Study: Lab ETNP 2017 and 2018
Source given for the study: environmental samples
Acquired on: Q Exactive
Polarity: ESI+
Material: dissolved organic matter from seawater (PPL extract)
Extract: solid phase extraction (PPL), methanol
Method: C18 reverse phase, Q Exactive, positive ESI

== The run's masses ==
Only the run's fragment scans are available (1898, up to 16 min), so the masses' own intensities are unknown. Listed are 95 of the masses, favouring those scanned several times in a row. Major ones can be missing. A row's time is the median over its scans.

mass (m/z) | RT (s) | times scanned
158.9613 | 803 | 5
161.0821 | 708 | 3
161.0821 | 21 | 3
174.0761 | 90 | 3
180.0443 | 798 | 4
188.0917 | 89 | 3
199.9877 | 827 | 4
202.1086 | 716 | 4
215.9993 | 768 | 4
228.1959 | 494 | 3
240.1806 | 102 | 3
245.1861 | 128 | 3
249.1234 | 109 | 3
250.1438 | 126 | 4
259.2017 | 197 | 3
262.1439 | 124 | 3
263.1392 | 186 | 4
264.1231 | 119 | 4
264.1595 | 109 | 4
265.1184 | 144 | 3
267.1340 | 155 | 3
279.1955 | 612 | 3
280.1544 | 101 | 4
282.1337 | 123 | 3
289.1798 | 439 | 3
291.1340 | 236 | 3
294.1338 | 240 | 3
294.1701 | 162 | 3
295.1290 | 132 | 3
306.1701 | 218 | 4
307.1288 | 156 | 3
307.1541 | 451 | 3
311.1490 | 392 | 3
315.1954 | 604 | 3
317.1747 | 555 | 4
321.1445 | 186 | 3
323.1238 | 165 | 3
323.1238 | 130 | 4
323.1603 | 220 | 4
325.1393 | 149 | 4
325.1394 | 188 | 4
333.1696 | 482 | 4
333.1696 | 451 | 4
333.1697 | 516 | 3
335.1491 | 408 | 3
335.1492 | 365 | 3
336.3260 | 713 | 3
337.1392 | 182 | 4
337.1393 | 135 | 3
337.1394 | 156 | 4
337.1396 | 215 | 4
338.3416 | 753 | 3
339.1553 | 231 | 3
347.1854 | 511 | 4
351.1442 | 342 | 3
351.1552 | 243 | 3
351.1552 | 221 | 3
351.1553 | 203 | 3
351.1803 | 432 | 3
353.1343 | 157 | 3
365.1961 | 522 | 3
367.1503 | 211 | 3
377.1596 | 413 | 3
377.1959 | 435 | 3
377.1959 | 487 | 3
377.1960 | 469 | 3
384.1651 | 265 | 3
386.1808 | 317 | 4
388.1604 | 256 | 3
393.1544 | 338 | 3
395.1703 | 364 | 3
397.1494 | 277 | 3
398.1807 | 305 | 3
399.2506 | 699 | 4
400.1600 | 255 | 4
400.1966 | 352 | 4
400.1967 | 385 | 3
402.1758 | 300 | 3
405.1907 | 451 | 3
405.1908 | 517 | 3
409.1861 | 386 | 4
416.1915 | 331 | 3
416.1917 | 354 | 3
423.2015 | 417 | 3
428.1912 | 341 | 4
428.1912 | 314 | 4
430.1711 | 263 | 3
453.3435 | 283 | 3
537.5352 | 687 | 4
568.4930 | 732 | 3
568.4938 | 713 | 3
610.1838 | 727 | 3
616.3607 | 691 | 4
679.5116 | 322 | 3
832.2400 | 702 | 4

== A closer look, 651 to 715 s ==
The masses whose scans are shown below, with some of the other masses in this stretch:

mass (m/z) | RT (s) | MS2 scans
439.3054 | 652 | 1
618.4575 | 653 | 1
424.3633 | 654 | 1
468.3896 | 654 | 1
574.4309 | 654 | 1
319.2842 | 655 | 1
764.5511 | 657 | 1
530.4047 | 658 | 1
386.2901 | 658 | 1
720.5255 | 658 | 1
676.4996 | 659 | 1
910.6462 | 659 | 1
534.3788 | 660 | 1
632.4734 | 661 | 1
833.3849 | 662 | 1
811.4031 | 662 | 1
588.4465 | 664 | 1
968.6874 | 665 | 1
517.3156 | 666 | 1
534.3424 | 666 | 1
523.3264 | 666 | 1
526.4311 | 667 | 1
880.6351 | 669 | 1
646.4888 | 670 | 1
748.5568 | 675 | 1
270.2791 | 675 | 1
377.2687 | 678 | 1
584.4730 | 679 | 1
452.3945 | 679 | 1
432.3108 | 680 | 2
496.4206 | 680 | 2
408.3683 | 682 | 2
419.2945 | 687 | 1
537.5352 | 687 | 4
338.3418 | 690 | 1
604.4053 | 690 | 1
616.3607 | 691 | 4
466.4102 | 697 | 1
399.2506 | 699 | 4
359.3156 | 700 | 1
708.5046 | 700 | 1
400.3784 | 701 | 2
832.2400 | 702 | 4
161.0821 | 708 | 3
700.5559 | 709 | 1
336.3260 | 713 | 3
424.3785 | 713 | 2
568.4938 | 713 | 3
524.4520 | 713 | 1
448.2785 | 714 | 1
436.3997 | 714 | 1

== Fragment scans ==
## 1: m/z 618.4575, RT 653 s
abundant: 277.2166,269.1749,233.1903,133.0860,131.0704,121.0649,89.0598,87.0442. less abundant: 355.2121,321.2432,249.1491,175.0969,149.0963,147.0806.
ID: Likely formula C33H60O9 ([M+NH4]+, ion C33H64NO9+).
Peak formulas, by exact mass: m/z 321.2432 C20H33O3+; m/z 277.2166 C18H29O2+; m/z 269.1749 C15H25O4+; m/z 249.1491 C15H21O3+; m/z 233.1903 C16H25O+; m/z 175.0969 C8H15O4+; m/z 149.0963 C10H13O+; m/z 147.0806 C10H11O+; m/z 131.0704 C6H11O3+; m/z 121.0649 C8H9O+; m/z 87.0442 C4H7O2+

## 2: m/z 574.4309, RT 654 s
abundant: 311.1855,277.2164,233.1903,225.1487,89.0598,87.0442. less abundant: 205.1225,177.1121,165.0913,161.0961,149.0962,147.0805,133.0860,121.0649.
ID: Likely formula C31H56O8 ([M+NH4]+, ion C31H60NO8+).
Peak formulas, by exact mass: m/z 311.1855 C17H27O5+; m/z 277.2164 C18H29O2+; m/z 233.1903 C16H25O+; m/z 225.1487 C13H21O3+; m/z 205.1225 C13H17O2+; m/z 165.0913 C10H13O2+; m/z 161.0961 C11H13O+; m/z 149.0962 C10H13O+; m/z 147.0805 C10H11O+; m/z 121.0649 C8H9O+; m/z 87.0442 C4H7O2+

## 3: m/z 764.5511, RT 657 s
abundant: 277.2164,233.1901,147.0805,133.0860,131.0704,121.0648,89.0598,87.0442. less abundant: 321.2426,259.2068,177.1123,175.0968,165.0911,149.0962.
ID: Likely formula C40H74O12 ([M+NH4]+, ion C40H78NO12+).
Peak formulas, by exact mass: m/z 321.2426 C20H33O3+; m/z 277.2164 C18H29O2+; m/z 233.1901 C16H25O+; m/z 177.1123 C8H17O4+; m/z 175.0968 C8H15O4+; m/z 165.0911 C10H13O2+; m/z 149.0962 C10H13O+; m/z 147.0805 C10H11O+; m/z 133.0860 C6H13O3+; m/z 131.0704 C6H11O3+; m/z 121.0648 C8H9O+; m/z 89.0598 C4H9O2+; m/z 87.0442 C4H7O2+

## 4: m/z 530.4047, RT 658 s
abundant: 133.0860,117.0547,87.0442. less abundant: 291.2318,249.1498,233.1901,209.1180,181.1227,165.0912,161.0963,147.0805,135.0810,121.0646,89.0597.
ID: Best ion formula, uncertain: C29H56NO7+.
Peak formulas, by exact mass: m/z 291.2318 C19H31O2+; m/z 233.1901 C16H25O+; m/z 209.1180 C12H17O3+; m/z 181.1227 C11H17O2+; m/z 165.0912 C10H13O2+; m/z 161.0963 C11H13O+; m/z 147.0805 C10H11O+; m/z 135.0810 C9H11O+; m/z 121.0646 C8H9O+; m/z 117.0547 C5H9O3+; m/z 87.0442 C4H7O2+

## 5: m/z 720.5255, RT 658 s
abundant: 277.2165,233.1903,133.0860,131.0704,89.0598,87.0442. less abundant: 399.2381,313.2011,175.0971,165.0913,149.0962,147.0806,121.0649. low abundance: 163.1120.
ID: Likely formula C38H70O11 ([M+NH4]+, ion C38H74NO11+).
Peak formulas, by exact mass: m/z 313.2011 C17H29O5+; m/z 277.2165 C18H29O2+; m/z 233.1903 C16H25O+; m/z 175.0971 C8H15O4+; m/z 165.0913 C10H13O2+; m/z 163.1120 C11H15O+; m/z 149.0962 C10H13O+; m/z 147.0806 C10H11O+; m/z 131.0704 C6H11O3+; m/z 121.0649 C8H9O+; m/z 87.0442 C4H7O2+

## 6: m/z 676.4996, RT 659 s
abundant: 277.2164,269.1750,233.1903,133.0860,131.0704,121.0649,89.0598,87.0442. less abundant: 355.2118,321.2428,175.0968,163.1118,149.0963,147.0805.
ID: Likely formula C36H66O10 ([M+NH4]+, ion C36H70NO10+).
Candidates for C36H66O10 [M+NH4]+, with the chance of each: CCCCCCCCCCCCc1ccc(OCCOCCOCCOCCOCCOCCOCCOCCOCCO)cc1 (0.07); CCCCOCCOCCOCCOCCOCCOCCOCCOCCOCCOc1ccc(C(C)(C)CC(C)(C)C)cc1 (in silico) (0.05); CCCCCCCCc1ccc(OCCOCCOCCOCCOCCOCCOCCOCCOCCOCCCC)cc1 (0.04); something else (0.84)
Peak formulas, by exact mass: m/z 355.2118 C19H31O6+; m/z 321.2428 C20H33O3+; m/z 277.2164 C18H29O2+; m/z 269.1750 C15H25O4+; m/z 233.1903 C16H25O+; m/z 175.0968 C8H15O4+; m/z 163.1118 C11H15O+; m/z 149.0963 C10H13O+; m/z 147.0805 C10H11O+; m/z 131.0704 C6H11O3+; m/z 121.0649 C8H9O+; m/z 87.0442 C4H7O2+

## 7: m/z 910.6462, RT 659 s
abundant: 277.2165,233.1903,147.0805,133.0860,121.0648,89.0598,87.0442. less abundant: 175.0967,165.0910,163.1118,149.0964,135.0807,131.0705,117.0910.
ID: Best ion formula, uncertain: C47H92NO15+.
Peak formulas, by exact mass: m/z 277.2165 C18H29O2+; m/z 233.1903 C16H25O+; m/z 175.0967 C8H15O4+; m/z 165.0910 C10H13O2+; m/z 163.1118 C11H15O+; m/z 149.0964 C10H13O+; m/z 147.0805 C10H11O+; m/z 135.0807 C9H11O+; m/z 133.0860 C6H13O3+; m/z 131.0705 C6H11O3+; m/z 121.0648 C8H9O+; m/z 117.0910 C6H13O2+; m/z 89.0598 C4H9O2+; m/z 87.0442 C4H7O2+

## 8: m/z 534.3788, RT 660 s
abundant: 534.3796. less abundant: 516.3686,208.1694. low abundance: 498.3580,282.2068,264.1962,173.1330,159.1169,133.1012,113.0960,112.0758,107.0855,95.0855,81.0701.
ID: The ion is C31H52NO6+.
Peak formulas, by exact mass: m/z 534.3796 C31H52NO6+ (precursor); m/z 516.3686 C31H50NO5+; m/z 498.3580 C31H48NO4+; m/z 282.2068 C16H28NO3+; m/z 264.1962 C16H26NO2+; m/z 208.1694 C13H22NO+; m/z 173.1330 C13H17+; m/z 159.1169 C12H15+; m/z 133.1012 C10H13+; m/z 113.0960 C7H13O+; m/z 112.0758 C6H10NO+; m/z 107.0855 C8H11+; m/z 95.0855 C7H11+; m/z 81.0701 C6H9+

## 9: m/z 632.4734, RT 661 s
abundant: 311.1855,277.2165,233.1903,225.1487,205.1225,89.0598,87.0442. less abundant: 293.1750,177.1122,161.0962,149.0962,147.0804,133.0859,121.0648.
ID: Likely formula C34H62O9 ([M+NH4]+, ion C34H66NO9+).
Peak formulas, by exact mass: m/z 311.1855 C17H27O5+; m/z 293.1750 C17H25O4+; m/z 277.2165 C18H29O2+; m/z 233.1903 C16H25O+; m/z 225.1487 C13H21O3+; m/z 205.1225 C13H17O2+; m/z 161.0962 C11H13O+; m/z 149.0962 C10H13O+; m/z 147.0804 C10H11O+; m/z 121.0648 C8H9O+; m/z 87.0442 C4H7O2+

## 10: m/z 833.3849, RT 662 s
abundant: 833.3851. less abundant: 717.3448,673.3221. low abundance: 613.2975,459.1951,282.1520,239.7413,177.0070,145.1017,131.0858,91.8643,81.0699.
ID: Small ions: 145.1017 C11H13+, 131.0858 C10H11+, 81.0699 C6H9+.

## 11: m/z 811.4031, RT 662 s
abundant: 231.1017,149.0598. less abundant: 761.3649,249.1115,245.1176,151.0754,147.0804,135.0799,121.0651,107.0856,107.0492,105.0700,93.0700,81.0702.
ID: Small ions: 151.0754 C9H11O2+, 121.0651 C8H9O+, 107.0856 C8H11+, 107.0492 C7H7O+, 105.0700 C8H9+, 93.0700 C7H9+, 81.0702 C6H9+.

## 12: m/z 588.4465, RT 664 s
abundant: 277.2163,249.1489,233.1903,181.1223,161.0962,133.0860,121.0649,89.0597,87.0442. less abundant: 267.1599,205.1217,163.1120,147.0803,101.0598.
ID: Likely formula C32H58O8 ([M+NH4]+, ion C32H62NO8+).
Candidates for C32H58O8 [M+NH4]+, with the chance of each: CCCCOCCOCCOCCOCCOCCOCCOCCOc1ccc(C(C)(C)CC(C)(C)C)cc1 (in silico) (0.06); CCCCCCCCc1ccc(OCCOCCOCCOCCOCCOCCOCCOCCCC)cc1 (0.04); CCCCCCCCCCCCc1ccc(OCCOCCOCCOCCOCCOCCOCCO)cc1 (0.04); something else (0.86)
Peak formulas, by exact mass: m/z 277.2163 C18H29O2+; m/z 267.1599 C15H23O4+; m/z 249.1489 C15H21O3+; m/z 233.1903 C16H25O+; m/z 205.1217 C13H17O2+; m/z 181.1223 C11H17O2+; m/z 163.1120 C11H15O+; m/z 161.0962 C11H13O+; m/z 147.0803 C10H11O+; m/z 121.0649 C8H9O+; m/z 101.0598 C5H9O2+; m/z 87.0442 C4H7O2+

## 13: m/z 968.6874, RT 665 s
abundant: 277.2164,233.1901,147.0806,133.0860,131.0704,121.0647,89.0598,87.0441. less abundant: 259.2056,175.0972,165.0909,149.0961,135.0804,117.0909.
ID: Small ions: 149.0961 C10H13O+, 135.0804 C9H11O+, 133.0860 C6H13O3+, 131.0704 C6H11O3+, 121.0647 C8H9O+, 117.0909 C6H13O2+, 89.0598 C4H9O2+, 87.0441 C4H7O2+. Commonly read as 133.0860 (polyethylene glycol unit), 89.0598 (polyethylene glycol unit), though other structures fit.

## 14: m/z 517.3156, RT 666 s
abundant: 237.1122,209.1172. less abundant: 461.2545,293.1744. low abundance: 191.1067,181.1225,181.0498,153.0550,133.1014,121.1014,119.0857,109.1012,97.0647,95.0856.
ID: The ion is C30H45O7+.
Peak formulas, by exact mass: m/z 461.2545 C26H37O7+; m/z 293.1744 C17H25O4+; m/z 237.1122 C13H17O4+; m/z 209.1172 C12H17O3+; m/z 191.1067 C12H15O2+; m/z 181.0498 C9H9O4+; m/z 153.0550 C8H9O3+; m/z 133.1014 C10H13+; m/z 121.1014 C9H13+; m/z 119.0857 C9H11+; m/z 109.1012 C8H13+; m/z 97.0647 C6H9O+; m/z 95.0856 C7H11+

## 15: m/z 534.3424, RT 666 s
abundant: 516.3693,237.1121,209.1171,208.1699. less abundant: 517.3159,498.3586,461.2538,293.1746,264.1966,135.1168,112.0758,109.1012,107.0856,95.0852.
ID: Best ion formula, uncertain: C30H48NO7+.
Peak formulas, by exact mass: m/z 517.3159 C30H45O7+; m/z 461.2538 C26H37O7+; m/z 293.1746 C17H25O4+; m/z 264.1966 C16H26NO2+; m/z 237.1121 C13H17O4+; m/z 209.1171 C12H17O3+; m/z 208.1699 C13H22NO+; m/z 135.1168 C10H15+; m/z 109.1012 C8H13+; m/z 107.0856 C8H11+; m/z 95.0852 C7H11+

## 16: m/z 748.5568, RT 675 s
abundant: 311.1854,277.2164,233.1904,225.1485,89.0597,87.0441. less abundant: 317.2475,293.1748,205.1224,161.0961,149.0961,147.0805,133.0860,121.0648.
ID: Likely formula C40H74O11 ([M+NH4]+, ion C40H78NO11+).
Peak formulas, by exact mass: m/z 317.2475 C21H33O2+; m/z 311.1854 C17H27O5+; m/z 293.1748 C17H25O4+; m/z 277.2164 C18H29O2+; m/z 233.1904 C16H25O+; m/z 225.1485 C13H21O3+; m/z 205.1224 C13H17O2+; m/z 161.0961 C11H13O+; m/z 149.0961 C10H13O+; m/z 147.0805 C10H11O+; m/z 121.0648 C8H9O+; m/z 87.0441 C4H7O2+

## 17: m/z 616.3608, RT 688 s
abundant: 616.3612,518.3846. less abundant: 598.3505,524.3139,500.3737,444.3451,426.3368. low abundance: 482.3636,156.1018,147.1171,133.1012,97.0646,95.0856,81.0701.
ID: Neutral losses: H2O to 598.3505. Formula candidates: C33H55KNO7+, score 0.53. Top candidate: [M+K]+ of C33H55NO7. Under C33H55KNO7+: peaks explained: 598.3505 C33H53KNO6+, 524.3139 C30H47KNO4+, 518.3846 C31H52NO5+, 500.3737 C31H50NO4+, 482.3636 C31H48NO3+, 426.3368 C28H44NO2+, 156.1018 C8H14NO2+, 147.1171 C11H15+, 133.1012 C10H13+, 97.0646 C6H9O+, 95.0856 C7H11+, 81.0701 C6H9+.

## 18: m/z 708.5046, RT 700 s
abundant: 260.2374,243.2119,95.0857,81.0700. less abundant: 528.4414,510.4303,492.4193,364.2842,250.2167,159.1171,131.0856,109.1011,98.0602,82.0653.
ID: Likely formula C40H69NO9 ([M+H]+, ion C40H70NO9+).
Peak formulas, by exact mass: m/z 528.4414 C34H58NO3+; m/z 510.4303 C34H56NO2+; m/z 364.2842 C22H38NO3+; m/z 260.2374 C18H30N+; m/z 250.2167 C16H28NO+; m/z 159.1171 C12H15+; m/z 131.0856 C10H11+; m/z 109.1011 C8H13+; m/z 98.0602 C5H8NO+; m/z 95.0857 C7H11+; m/z 82.0653 C5H8N+; m/z 81.0700 C6H9+

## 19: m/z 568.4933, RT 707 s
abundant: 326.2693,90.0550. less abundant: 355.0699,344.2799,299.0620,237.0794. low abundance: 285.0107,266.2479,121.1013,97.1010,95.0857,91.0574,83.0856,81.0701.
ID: Likely formula C34H65NO5 ([M+H]+, ion C34H66NO5+). Class: Carboxylic acids and derivatives.
Candidates for C34H65NO5 [M+H]+, with the chance of each: COC(=O)CNC(=O)CC(CCCCCCCCCCC(C)C)OC(=O)CCCCCCCCCCCC(C)C (in silico) (0.08); CCCCCCCCCCCCCC(CC(=O)NCC(=O)OC)OC(=O)CCCCCCCCCCCC(C)C (in silico) (0.07); something else (0.85)
Peak formulas, by exact mass: m/z 344.2799 C19H38NO4+; m/z 326.2693 C19H36NO3+; m/z 266.2479 C17H32NO+; m/z 121.1013 C9H13+; m/z 97.1010 C7H13+; m/z 95.0857 C7H11+; m/z 90.0550 C3H8NO2+; m/z 83.0856 C6H11+; m/z 81.0701 C6H9+

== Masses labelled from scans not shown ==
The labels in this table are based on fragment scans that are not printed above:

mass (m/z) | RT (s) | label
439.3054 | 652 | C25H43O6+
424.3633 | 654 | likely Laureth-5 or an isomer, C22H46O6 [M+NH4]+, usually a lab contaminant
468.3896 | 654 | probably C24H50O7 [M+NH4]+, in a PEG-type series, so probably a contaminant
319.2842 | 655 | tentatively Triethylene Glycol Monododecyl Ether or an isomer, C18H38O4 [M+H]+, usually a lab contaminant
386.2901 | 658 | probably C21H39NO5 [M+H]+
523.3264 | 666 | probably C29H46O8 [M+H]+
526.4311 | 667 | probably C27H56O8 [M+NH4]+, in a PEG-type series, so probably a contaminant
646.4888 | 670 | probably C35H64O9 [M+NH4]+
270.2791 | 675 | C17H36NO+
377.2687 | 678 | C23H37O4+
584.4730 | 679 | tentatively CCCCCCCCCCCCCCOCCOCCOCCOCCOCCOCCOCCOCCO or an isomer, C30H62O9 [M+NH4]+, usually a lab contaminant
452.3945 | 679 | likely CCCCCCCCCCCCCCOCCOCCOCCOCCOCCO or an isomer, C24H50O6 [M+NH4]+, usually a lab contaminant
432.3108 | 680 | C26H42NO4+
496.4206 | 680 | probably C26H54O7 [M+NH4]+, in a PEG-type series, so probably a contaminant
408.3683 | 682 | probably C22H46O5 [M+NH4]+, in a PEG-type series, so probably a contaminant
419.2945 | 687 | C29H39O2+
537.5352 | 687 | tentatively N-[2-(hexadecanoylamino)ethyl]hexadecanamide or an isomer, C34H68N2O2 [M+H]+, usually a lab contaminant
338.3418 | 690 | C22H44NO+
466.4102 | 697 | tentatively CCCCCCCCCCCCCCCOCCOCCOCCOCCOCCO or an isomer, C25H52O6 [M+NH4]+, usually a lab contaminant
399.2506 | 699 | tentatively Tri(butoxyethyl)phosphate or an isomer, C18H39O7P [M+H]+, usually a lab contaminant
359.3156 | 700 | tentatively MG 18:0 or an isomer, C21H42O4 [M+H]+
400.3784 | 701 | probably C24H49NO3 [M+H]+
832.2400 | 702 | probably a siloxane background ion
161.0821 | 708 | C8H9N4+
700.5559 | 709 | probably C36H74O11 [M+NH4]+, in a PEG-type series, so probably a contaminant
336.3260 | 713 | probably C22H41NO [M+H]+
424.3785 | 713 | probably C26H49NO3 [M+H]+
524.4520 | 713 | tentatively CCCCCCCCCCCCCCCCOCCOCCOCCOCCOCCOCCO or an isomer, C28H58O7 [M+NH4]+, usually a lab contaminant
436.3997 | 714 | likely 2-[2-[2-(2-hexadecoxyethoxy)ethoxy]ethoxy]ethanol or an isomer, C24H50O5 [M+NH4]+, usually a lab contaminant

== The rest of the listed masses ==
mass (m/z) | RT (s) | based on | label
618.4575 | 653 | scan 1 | probably C33H60O9 [M+NH4]+, in a PEG-type series, so probably a contaminant
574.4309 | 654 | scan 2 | probably C31H56O8 [M+NH4]+, in a PEG-type series, so probably a contaminant
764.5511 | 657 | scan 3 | probably C40H74O12 [M+NH4]+
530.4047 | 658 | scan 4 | tentatively C29H56NO7+, in a PEG-type series, so probably a contaminant
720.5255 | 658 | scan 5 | probably C38H70O11 [M+NH4]+
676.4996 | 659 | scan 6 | probably C36H66O10 [M+NH4]+
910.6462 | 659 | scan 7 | tentatively C47H92NO15+
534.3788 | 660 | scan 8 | C31H52NO6+
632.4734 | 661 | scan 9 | probably C34H62O9 [M+NH4]+
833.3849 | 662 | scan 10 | no label
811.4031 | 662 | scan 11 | no label
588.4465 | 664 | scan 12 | probably C32H58O8 [M+NH4]+
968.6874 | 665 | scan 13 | no label
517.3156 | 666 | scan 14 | C30H45O7+
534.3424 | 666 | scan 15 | tentatively C30H48NO7+
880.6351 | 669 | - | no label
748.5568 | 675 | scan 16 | probably C40H74O11 [M+NH4]+
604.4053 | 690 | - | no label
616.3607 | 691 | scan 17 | no label
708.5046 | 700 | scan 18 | probably C40H69NO9 [M+H]+
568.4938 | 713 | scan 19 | probably C34H65NO5 [M+H]+
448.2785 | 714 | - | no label